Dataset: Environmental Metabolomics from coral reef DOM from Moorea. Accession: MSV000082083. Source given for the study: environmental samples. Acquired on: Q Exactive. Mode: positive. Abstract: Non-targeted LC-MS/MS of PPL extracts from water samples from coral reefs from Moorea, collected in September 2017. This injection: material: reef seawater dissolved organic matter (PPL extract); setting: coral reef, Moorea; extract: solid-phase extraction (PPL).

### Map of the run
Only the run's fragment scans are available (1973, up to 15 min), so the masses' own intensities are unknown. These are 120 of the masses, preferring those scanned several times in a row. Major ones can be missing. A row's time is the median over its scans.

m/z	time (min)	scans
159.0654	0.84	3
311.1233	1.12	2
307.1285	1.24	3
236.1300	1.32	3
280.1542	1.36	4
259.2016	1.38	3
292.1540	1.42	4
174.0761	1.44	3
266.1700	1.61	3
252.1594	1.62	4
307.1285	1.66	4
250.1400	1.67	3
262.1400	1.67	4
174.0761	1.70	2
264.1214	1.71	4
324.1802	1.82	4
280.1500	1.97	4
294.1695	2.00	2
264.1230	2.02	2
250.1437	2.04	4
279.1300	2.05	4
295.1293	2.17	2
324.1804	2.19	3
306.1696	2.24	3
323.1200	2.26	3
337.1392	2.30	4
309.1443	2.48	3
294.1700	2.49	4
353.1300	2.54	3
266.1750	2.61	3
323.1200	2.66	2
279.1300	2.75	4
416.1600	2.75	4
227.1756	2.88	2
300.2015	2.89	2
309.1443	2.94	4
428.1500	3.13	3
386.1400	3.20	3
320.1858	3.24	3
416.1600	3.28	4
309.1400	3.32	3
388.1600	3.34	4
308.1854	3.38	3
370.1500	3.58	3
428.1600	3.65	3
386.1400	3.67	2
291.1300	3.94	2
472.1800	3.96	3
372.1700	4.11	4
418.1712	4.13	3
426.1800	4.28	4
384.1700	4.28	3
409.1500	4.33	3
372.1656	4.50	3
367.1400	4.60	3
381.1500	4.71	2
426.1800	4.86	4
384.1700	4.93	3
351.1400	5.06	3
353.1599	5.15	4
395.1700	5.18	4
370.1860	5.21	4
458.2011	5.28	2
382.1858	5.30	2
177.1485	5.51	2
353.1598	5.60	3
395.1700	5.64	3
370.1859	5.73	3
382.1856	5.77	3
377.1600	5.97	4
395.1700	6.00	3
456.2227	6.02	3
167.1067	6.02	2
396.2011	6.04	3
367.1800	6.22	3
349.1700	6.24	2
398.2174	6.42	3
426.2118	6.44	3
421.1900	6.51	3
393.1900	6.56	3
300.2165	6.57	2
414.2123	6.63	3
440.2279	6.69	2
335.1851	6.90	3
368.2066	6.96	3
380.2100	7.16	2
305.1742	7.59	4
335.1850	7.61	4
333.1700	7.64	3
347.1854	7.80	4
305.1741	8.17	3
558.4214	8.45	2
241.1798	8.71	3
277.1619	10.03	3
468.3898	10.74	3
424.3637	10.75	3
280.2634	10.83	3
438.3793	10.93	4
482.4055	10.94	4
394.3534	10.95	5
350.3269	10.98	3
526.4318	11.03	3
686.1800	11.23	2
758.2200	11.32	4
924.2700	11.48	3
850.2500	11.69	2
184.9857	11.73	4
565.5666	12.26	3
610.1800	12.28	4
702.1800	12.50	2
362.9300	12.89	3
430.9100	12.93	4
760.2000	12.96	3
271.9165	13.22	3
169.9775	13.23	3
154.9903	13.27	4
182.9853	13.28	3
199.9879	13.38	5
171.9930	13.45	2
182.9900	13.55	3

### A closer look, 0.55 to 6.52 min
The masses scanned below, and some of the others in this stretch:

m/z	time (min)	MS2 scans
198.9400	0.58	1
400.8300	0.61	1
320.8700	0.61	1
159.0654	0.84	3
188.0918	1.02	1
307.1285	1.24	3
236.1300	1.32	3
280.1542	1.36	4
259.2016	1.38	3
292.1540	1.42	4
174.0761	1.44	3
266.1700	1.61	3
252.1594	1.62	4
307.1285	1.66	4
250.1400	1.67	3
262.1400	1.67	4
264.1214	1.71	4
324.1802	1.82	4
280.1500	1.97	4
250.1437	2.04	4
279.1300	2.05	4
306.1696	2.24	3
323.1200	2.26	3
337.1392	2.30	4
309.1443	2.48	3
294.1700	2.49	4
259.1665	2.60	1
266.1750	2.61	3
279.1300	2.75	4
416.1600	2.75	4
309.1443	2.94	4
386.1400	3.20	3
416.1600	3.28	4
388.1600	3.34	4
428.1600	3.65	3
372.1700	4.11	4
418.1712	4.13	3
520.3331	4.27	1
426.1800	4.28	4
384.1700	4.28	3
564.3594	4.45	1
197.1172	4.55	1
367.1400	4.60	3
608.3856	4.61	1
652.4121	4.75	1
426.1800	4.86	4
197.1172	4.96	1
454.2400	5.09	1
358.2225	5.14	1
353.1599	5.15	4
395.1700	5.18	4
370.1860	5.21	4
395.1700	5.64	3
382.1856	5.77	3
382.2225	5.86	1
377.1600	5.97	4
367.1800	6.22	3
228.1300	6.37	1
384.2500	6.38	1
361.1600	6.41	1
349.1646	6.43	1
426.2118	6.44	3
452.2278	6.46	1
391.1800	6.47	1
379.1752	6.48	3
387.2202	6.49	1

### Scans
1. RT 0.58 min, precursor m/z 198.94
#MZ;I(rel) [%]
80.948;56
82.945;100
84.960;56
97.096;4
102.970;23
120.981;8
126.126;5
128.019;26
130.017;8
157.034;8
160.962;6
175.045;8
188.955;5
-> Likely inorganic or metal-containing ion.

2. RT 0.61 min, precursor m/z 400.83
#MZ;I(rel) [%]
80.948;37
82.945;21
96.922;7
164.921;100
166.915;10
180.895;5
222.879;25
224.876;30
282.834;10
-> Likely inorganic or metal-containing ion.

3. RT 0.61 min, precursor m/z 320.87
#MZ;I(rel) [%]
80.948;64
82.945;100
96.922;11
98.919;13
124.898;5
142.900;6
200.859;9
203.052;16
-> Likely inorganic or metal-containing ion.

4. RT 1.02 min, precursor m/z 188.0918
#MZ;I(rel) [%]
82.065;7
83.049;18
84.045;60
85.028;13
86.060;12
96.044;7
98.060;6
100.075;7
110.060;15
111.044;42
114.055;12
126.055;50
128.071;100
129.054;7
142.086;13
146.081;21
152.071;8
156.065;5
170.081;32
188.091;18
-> Level 3: C8H13NO4 | [M+H]+ | Alaremycin 2 or isomer | CC(=O)NC(C)C(=O)CCC(=O)O.
Peak formulas, by exact mass: 82.065 C5H8N+ | 83.049 C5H7O+ | 86.060 C4H8NO+ | 100.075 C5H10NO+ | 110.060 C6H8NO+ | 111.044 C6H7O2+ | 128.071 C6H10NO2+ | 129.054 C6H9O3+ | 142.086 C7H12NO2+ | 146.081 C6H12NO3+ | 170.081 C8H12NO3+ | 188.091 C8H14NO4+ (precursor)

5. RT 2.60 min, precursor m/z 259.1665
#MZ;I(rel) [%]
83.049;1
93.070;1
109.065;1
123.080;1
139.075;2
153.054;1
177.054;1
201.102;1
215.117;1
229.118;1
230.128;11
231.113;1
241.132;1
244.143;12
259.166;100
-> Low-mass fragments fit 93.070 C7H9+. No confident formula. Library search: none.

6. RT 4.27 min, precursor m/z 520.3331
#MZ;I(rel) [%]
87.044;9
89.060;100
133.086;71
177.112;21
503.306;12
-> Neutral formula C22H46O12 ([M+NH4]+); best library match undecaethylene glycol, SMILES OCCOCCOCCOCCOCCOCCOCCOCCOCCOCCOCCO.
Peak formulas, by exact mass: 87.044 C4H7O2+ | 89.060 C4H9O2+ | 133.086 C6H13O3+ | 177.112 C8H17O4+ | 503.306 C22H47O12+

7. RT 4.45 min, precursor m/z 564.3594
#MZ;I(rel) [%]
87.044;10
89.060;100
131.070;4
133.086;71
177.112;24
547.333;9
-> C24H50O13, seen as [M+NH4]+. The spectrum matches dodecaethylene glycol, OCCOCCOCCOCCOCCOCCOCCOCCOCCOCCOCCOCCO (MSI level 2).
Peak formulas, by exact mass: 87.044 C4H7O2+ | 89.060 C4H9O2+ | 131.070 C6H11O3+ | 133.086 C6H13O3+ | 177.112 C8H17O4+ | 547.333 C24H51O13+

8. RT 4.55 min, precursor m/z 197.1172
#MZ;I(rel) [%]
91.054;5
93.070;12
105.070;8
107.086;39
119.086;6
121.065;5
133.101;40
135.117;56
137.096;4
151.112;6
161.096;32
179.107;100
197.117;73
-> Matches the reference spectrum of Loliolide. Formula C11H16O3, ion [M+H]+, structure C1(C)(C)CC(O)CC2(C)OC(=O)C=C12.
Peak formulas, by exact mass: 91.054 C7H7+ | 93.070 C7H9+ | 105.070 C8H9+ | 107.086 C8H11+ | 119.086 C9H11+ | 121.065 C8H9O+ | 133.101 C10H13+ | 135.117 C10H15+ | 137.096 C9H13O+ | 151.112 C10H15O+ | 161.096 C11H13O+ | 179.107 C11H15O2+ | 197.117 C11H17O3+ (precursor)

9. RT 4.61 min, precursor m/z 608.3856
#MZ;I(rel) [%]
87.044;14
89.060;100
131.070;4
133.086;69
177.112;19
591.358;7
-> [M+NH4]+ of C26H54O14. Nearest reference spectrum HO-PEG13-OH, OCCOCCOCCOCCOCCOCCOCCOCCOCCOCCOCCOCCOCCO; the fit is partial, so an isomer is as likely.
Peak formulas, by exact mass: 87.044 C4H7O2+ | 89.060 C4H9O2+ | 133.086 C6H13O3+ | 177.112 C8H17O4+

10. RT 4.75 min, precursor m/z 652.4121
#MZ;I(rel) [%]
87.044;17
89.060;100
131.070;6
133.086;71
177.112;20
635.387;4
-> Tentative: HO-PEG14-OH (C28H58O15, [M+NH4]+), OCCOCCOCCOCCOCCOCCOCCOCCOCCOCCOCCOCCOCCOCCO, or a close isomer.
Peak formulas, by exact mass: 87.044 C4H7O2+ | 89.060 C4H9O2+ | 131.070 C6H11O3+ | 133.086 C6H13O3+ | 177.112 C8H17O4+ | 635.387 C28H59O15+

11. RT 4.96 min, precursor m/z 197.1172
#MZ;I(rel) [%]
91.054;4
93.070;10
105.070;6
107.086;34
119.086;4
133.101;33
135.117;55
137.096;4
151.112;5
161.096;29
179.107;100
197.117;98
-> Loliolide, C11H16O3, [M+H]+, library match (level 2). SMILES O1C(=O)C=C2C(C)(C)CC(O)CC12C.
Peak formulas, by exact mass: 91.054 C7H7+ | 93.070 C7H9+ | 105.070 C8H9+ | 107.086 C8H11+ | 119.086 C9H11+ | 133.101 C10H13+ | 135.117 C10H15+ | 137.096 C9H13O+ | 151.112 C10H15O+ | 161.096 C11H13O+ | 179.107 C11H15O2+ | 197.117 C11H17O3+ (precursor)

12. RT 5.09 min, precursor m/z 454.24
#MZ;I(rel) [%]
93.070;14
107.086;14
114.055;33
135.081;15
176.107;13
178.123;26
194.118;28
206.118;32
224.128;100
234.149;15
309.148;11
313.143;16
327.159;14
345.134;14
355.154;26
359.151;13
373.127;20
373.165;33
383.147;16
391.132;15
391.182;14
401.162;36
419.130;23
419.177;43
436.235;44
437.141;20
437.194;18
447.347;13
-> Low-mass fragments fit 135.081 C9H11O+, 114.055 C5H8NO2+, 107.086 C8H11+, 93.070 C7H9+. No confident formula. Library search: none.

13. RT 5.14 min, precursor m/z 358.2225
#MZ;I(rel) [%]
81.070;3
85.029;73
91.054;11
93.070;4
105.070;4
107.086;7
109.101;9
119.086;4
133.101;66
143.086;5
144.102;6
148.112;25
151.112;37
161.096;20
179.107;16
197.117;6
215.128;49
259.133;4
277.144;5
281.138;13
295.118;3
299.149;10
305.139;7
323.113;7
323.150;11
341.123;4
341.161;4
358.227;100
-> CAR 11:2;O2, C18H31NO6, [M+H]+; acylcarnitine by its class-specific fragments.
Peak formulas, by exact mass: 81.070 C6H9+ | 85.029 C4H5O2+ | 91.054 C7H7+ | 93.070 C7H9+ | 105.070 C8H9+ | 107.086 C8H11+ | 109.101 C8H13+ | 119.086 C9H11+ | 133.101 C10H13+ | 143.086 C11H11+ | 144.102 C7H14NO2+ | 148.112 C10H14N+ | 151.112 C10H15O+ | 161.096 C11H13O+ | 179.107 C11H15O2+ | 197.117 C11H17O3+ | 215.128 C11H19O4+ | 259.133 C16H19O3+ | 277.144 C16H21O4+ | 281.138 C15H21O5+ | 299.149 C15H23O6+ | 358.227 C18H32NO6+ (precursor)

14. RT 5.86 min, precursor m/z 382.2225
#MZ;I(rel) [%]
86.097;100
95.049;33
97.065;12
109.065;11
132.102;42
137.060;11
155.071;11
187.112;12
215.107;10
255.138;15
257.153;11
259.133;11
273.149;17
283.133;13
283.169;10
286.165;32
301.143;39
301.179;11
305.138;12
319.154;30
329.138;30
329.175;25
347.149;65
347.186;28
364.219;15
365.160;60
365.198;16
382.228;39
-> Low-mass fragments fit 155.071 C8H11O3+, 132.102 C6H14NO2+, 109.065 C7H9O+, 97.065 C6H9O+, 95.049 C6H7O+, 86.097 C5H12N+. No confident formula. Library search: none.

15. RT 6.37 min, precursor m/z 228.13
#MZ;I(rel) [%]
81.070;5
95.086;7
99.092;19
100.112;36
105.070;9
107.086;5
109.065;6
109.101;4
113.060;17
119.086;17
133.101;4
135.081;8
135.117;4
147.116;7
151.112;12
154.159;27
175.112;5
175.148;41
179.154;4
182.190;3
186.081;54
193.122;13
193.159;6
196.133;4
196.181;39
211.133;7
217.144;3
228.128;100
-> Low-mass fragments fit 154.159 C10H20N+, 151.112 C10H15O+, 100.112 C6H14N+, 99.092 C5H11N2+. No confident formula. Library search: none.

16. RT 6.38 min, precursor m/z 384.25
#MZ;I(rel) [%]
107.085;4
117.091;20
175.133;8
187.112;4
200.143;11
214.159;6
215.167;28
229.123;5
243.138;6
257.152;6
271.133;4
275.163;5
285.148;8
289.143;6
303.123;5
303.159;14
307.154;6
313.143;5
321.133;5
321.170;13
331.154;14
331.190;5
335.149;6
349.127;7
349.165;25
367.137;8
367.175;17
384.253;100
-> Low-mass fragments fit 117.091 C6H13O2+, 107.085 C8H11+. No confident formula. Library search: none.

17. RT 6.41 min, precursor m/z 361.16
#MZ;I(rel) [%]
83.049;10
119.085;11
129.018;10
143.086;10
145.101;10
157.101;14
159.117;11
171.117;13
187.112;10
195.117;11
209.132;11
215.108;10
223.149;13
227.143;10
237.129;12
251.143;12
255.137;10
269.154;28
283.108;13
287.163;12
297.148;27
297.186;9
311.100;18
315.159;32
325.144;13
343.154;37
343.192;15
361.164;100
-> Low-mass fragments fit 171.117 C13H15+, 159.117 C12H15+, 157.101 C12H13+, 145.101 C11H13+, 143.086 C11H11+, 119.085 C9H11+, 83.049 C5H7O+. No confident formula. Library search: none.

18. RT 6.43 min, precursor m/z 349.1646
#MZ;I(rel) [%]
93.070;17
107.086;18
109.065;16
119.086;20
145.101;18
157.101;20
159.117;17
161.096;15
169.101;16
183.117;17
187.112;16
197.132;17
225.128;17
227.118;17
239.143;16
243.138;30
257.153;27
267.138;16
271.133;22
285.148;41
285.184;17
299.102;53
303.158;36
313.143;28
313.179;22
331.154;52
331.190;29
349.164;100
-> Low-mass fragments fit 169.101 C13H13+, 159.117 C12H15+, 157.101 C12H13+, 145.101 C11H13+, 119.086 C9H11+, 109.065 C7H9O+, 107.086 C8H11+, 93.070 C7H9+. No confident formula. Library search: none.

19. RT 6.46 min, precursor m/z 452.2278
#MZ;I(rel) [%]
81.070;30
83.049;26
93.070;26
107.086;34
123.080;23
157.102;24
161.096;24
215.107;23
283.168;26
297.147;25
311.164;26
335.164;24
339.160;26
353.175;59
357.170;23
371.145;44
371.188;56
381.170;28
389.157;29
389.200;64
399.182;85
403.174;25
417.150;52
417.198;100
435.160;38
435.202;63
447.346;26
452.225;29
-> Low-mass fragments fit 157.102 C12H13+, 123.080 C8H11O+, 107.086 C8H11+, 93.070 C7H9+, 83.049 C5H7O+, 81.070 C6H9+. No confident formula. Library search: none.

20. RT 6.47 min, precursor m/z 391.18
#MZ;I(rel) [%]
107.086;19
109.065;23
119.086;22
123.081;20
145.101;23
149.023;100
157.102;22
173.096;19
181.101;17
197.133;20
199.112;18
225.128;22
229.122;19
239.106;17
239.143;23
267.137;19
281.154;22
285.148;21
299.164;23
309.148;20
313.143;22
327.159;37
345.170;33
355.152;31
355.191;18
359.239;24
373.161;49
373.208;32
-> Probably not a sample metabolite as such: calcium adduct ion, CaC17H34NO4Cl+.

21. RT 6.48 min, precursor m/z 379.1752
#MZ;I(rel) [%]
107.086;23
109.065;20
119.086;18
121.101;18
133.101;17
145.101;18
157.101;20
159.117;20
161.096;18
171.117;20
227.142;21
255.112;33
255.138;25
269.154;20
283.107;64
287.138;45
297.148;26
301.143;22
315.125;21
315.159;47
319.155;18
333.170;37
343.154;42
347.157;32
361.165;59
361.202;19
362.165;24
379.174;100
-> Low-mass fragments fit 171.117 C13H15+, 159.117 C12H15+, 157.101 C12H13+, 145.101 C11H13+, 133.101 C10H13+, 121.101 C9H13+, 119.086 C9H11+, 109.065 C7H9O+, 107.086 C8H11+. No confident formula. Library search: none.

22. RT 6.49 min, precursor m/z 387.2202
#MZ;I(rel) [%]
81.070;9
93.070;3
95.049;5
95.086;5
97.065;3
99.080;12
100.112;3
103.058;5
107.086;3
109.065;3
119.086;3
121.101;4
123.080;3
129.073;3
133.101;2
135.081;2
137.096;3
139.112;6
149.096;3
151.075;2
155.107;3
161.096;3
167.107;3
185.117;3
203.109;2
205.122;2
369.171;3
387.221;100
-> Low-mass fragments fit 149.096 C10H13O+, 139.112 C9H15O+, 137.096 C9H13O+, 135.081 C9H11O+, 133.101 C10H13+, 121.101 C9H13+, 119.086 C9H11+, 109.065 C7H9O+, 107.086 C8H11+, 100.112 C6H14N+, 99.080 C6H11O+, 97.065 C6H9O+, 95.086 C7H11+, 95.049 C6H7O+, 93.070 C7H9+, 81.070 C6H9+. No confident formula. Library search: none.

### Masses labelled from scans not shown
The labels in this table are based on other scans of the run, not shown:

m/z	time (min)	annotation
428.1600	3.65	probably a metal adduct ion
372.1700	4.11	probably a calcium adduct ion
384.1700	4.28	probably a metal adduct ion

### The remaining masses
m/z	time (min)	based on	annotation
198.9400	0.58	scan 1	probably an inorganic or metal-containing ion
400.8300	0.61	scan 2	probably an inorganic or metal-containing ion
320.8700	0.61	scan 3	probably an inorganic or metal-containing ion
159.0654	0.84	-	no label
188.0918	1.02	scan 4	tentatively Alaremycin 2 or an isomer, C8H13NO4 [M+H]+
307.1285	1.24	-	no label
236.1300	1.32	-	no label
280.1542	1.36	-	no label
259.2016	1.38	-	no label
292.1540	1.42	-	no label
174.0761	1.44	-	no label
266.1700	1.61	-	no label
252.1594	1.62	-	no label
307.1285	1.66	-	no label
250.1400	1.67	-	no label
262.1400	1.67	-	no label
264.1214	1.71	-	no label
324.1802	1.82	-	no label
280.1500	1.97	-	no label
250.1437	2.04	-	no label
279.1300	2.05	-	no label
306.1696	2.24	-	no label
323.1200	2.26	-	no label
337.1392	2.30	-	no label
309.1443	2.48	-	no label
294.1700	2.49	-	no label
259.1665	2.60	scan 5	no label
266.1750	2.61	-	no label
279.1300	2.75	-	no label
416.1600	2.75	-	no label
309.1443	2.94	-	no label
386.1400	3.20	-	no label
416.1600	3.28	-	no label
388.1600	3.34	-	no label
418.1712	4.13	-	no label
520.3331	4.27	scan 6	putatively undecaethylene glycol, C22H46O12 [M+NH4]+, usually a lab contaminant
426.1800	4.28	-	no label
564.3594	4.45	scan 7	putatively dodecaethylene glycol, C24H50O13 [M+NH4]+, usually a lab contaminant
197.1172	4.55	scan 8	putatively Loliolide, C11H16O3 [M+H]+
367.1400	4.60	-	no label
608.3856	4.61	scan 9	tentatively HO-PEG13-OH or an isomer, C26H54O14 [M+NH4]+, usually a lab contaminant
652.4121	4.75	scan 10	tentatively HO-PEG14-OH or an isomer, C28H58O15 [M+NH4]+, usually a lab contaminant
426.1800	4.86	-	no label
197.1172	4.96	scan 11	putatively Loliolide, C11H16O3 [M+H]+
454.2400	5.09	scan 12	no label
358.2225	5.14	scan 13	CAR 11:2;O2, C18H31NO6 [M+H]+
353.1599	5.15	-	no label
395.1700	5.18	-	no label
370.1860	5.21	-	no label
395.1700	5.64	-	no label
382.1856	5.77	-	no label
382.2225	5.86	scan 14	no label
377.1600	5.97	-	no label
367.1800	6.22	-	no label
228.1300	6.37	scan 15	no label
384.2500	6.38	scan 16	no label
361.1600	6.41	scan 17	no label
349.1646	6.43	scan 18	no label
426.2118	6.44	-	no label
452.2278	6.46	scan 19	no label
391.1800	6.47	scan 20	probably a calcium adduct ion
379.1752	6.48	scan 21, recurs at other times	no label (perhaps background, or a peak's tail)
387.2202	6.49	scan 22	no label